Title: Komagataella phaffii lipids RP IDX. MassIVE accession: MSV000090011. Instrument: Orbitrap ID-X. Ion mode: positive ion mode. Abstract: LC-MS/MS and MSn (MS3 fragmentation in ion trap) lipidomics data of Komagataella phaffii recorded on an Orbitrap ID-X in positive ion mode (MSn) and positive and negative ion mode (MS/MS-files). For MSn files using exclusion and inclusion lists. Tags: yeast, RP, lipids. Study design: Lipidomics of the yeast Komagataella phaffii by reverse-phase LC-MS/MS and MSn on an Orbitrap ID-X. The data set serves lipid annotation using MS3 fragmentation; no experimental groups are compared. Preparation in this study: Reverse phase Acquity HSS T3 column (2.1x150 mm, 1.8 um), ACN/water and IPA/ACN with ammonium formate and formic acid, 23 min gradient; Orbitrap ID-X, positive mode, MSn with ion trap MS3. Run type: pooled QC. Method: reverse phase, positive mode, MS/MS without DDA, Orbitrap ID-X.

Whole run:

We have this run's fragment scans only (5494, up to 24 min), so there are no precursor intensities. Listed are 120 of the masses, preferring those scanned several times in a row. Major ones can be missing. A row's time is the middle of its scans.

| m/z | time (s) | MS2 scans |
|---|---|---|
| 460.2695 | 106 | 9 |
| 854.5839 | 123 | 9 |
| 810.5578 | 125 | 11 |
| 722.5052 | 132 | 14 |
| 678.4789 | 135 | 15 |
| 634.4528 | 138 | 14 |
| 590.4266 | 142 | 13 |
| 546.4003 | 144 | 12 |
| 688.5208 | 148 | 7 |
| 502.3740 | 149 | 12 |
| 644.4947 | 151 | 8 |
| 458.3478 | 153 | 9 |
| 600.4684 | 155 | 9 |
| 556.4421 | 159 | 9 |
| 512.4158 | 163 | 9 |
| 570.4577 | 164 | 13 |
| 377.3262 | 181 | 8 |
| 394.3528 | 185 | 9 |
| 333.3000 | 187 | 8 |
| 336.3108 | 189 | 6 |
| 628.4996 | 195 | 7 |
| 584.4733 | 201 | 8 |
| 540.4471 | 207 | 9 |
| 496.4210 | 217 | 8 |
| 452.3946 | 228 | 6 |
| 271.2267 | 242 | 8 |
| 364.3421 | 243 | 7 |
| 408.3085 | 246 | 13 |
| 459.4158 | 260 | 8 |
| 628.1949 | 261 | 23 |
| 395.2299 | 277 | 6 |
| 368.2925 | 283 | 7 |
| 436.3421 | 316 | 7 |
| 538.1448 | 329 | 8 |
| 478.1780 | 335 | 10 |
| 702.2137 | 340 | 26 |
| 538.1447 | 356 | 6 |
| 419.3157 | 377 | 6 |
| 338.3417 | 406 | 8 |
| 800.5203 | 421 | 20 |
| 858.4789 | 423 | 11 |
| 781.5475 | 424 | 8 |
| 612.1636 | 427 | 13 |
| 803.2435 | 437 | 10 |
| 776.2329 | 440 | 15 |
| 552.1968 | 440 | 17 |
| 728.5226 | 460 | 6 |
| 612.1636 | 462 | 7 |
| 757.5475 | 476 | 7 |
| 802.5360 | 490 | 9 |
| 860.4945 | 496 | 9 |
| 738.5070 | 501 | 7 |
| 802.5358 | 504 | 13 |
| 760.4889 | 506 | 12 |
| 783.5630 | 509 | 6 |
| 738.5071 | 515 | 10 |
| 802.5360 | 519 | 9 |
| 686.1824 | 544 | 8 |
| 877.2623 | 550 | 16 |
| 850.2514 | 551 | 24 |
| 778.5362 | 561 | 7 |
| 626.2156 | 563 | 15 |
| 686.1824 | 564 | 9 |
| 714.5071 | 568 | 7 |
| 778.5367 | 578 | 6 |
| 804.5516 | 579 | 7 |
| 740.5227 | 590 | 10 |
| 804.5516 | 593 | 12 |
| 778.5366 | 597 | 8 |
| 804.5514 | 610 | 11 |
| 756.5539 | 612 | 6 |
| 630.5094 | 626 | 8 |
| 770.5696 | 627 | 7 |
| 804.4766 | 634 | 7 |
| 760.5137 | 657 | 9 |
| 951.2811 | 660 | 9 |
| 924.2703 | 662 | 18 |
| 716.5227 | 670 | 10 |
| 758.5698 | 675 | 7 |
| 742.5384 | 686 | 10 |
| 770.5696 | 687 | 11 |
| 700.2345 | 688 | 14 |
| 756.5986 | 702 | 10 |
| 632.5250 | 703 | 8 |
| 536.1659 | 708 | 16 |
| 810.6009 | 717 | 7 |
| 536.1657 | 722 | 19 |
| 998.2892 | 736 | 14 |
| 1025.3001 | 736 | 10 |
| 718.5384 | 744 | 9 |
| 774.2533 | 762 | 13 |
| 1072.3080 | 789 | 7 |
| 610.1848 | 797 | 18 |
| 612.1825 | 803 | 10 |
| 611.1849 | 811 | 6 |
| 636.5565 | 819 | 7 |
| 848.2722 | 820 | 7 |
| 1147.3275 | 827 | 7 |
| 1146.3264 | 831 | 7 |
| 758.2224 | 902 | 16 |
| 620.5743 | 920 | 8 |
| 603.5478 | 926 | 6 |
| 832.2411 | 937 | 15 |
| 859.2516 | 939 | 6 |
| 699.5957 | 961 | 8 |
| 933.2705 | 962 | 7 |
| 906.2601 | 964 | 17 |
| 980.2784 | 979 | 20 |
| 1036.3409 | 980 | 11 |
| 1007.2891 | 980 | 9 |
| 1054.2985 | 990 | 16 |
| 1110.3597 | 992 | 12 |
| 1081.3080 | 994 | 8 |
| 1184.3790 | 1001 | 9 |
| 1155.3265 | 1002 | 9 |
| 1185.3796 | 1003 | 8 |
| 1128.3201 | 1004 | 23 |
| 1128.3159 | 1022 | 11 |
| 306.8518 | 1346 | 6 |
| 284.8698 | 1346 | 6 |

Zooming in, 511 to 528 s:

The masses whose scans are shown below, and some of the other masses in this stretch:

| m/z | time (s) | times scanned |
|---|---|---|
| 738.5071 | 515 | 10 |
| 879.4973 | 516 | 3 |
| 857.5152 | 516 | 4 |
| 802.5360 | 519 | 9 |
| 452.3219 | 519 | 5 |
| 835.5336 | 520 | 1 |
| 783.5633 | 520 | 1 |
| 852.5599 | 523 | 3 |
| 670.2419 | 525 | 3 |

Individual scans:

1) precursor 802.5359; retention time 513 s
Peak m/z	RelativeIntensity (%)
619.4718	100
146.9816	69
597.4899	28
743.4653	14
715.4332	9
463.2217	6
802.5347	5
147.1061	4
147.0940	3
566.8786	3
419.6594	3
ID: C44H78NNaO8P+; most likely C44H78NO8P as [M+Na]+. No structure assigned. (p = 0.97).
Peak assignments: 146.9816 C2H5NaO4P+; 463.2217 C23H37NaO6P+; 597.4899 C42H63NO+•; 619.4718 C41H63O4+; 802.5347 C44H78NNaO8P+ (precursor)

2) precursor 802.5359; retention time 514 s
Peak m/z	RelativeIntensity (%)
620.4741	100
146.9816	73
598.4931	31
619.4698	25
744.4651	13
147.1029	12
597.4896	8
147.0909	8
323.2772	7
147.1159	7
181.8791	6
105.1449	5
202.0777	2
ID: Ion formula C44H78NNaO8P+; adduct and structure open. (p = 0.92). Class: Glycerophospholipids.
Peak assignments: 146.9816 C2H5NaO4P+; 147.1159 C11H15+

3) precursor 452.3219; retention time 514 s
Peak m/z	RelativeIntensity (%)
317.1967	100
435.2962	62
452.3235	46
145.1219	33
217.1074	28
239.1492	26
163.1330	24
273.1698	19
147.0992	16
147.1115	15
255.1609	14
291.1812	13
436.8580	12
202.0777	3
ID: Tentative composition C22H46NO8+.

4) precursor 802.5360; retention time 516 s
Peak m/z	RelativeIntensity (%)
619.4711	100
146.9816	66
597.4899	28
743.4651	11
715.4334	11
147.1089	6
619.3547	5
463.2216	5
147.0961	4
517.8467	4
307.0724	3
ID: C44H78NNaO8P+; most likely C44H78NO8P as [M+Na]+. No structure assigned. (p = 0.96).
Peak assignments: 146.9816 C2H5NaO4P+; 463.2216 C23H37NaO6P+; 597.4899 C42H63NO+•; 619.4711 C41H63O4+

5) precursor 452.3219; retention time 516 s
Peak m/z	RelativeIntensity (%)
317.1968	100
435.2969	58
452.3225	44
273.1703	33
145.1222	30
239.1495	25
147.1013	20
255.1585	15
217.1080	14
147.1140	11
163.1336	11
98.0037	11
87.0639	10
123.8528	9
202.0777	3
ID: By mass alone: 147.1013 C7H15O3+, 145.1222 C8H17O2+.

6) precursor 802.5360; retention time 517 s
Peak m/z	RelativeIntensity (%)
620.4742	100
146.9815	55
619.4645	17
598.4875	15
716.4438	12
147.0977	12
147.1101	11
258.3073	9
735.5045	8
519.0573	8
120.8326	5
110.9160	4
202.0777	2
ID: Ion formula C44H78NNaO8P+; adduct and structure open.

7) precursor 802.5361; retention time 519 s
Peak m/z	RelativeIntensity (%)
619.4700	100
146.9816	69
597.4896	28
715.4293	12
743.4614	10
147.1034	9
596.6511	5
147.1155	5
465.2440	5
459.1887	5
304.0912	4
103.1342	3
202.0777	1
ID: C44H78NNaO8P+; most likely C44H78NO8P as [M+Na]+. No structure assigned. (p = 0.96). Class: Glycerophospholipids.
Peak assignments: 146.9816 C2H5NaO4P+; 304.0912 C10H20NNaO6P+; 459.1887 C23H33NaO6P+; 597.4896 C42H63NO+•; 715.4293 C39H65NaO8P+ (C5H13N lost); 743.4614 C41H69NaO8P+ (C3H9N lost)

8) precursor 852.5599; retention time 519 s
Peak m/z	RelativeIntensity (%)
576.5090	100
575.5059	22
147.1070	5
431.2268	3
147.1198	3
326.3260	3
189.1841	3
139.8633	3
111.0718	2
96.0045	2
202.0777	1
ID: Tentative composition C43H83NO13P+. (p = 0.61).
Peak assignments: 575.5059 C40H65NO+•; 576.5090 C33H71NO4P+

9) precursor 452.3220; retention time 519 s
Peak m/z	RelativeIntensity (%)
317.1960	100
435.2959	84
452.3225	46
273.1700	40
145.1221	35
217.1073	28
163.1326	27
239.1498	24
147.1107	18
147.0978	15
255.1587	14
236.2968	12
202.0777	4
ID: Tentative composition C22H46NO8+.

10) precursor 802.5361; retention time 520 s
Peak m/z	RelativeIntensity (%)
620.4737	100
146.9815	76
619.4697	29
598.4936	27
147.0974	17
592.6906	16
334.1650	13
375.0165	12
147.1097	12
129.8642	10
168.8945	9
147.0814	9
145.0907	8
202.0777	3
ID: Ion formula C44H78NNaO8P+; adduct and structure open.

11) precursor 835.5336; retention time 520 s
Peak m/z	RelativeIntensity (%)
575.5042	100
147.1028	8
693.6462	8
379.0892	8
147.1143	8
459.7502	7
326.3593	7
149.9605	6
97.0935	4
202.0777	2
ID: Tentative composition C43H80O13P+.

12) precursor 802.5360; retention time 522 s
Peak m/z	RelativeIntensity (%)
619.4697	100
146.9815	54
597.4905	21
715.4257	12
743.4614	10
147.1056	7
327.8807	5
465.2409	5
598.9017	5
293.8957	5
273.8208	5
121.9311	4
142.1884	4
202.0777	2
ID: C44H78NNaO8P+; most likely C44H78NO8P as [M+Na]+. No structure assigned. (p = 0.95).
Peak assignments: 146.9815 C2H5NaO4P+; 597.4905 C42H63NO+•; 743.4614 C41H69NaO8P+ (C3H9N lost)

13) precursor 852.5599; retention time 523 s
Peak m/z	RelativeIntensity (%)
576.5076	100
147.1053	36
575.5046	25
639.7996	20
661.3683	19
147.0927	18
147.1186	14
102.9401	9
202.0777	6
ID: Tentative composition C43H83NO13P+.

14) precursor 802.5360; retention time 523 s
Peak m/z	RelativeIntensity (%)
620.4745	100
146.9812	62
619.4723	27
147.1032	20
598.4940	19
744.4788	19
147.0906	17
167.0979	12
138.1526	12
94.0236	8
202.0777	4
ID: Ion formula C44H78NNaO8P+; adduct and structure open. (p = 0.92).
Peak assignments: 146.9812 C2H5NaO4P+; 147.1032 C10H13N+•; 619.4723 C41H63O4+

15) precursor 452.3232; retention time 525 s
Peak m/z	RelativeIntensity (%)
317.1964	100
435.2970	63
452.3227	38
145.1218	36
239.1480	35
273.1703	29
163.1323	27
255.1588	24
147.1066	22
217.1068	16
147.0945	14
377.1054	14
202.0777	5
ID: Tentative composition C22H46NO8+.

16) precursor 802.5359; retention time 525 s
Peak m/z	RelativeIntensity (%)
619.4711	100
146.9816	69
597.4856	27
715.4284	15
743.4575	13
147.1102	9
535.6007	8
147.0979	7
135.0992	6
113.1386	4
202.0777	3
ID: C44H78NNaO8P+; most likely C44H78NO8P as [M+Na]+. No structure assigned. (p = 0.96).
Peak assignments: 146.9816 C2H5NaO4P+; 619.4711 C41H63O4+; 715.4284 C39H65NaO8P+ (C5H13N lost)

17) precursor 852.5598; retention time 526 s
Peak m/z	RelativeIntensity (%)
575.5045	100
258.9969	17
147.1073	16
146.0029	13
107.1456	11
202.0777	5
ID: Tentative composition C43H83NO13P+. (p = 0.82).
Peak assignments: 575.5045 C40H65NO+•

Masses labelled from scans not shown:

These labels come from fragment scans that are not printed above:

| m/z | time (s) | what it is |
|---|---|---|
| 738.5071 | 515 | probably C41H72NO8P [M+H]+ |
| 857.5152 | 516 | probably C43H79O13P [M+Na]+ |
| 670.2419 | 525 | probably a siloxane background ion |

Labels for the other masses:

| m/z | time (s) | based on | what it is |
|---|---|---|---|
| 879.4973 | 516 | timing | probably [M+2Na-H]+ of the molecule that gives 857.5152 (C43H79O13P) |
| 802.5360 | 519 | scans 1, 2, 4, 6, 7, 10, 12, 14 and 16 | probably C44H78NO8P [M+Na]+ |
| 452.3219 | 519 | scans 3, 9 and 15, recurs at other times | tentatively C22H46NO8+ (perhaps background, or a peak's tail) |
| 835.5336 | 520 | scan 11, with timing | probably [M+H]+ of the molecule that gives 857.5152 (C43H79O13P) |
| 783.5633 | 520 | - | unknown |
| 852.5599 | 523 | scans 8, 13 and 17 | tentatively C43H83NO13P+ |

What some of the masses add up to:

- At 516 s, 3 masses probably come from one molecule, C43H79O13P: 857.5152 [M+Na]+, 835.5336 [M+H]+ and 879.4973 [M+2Na-H]+.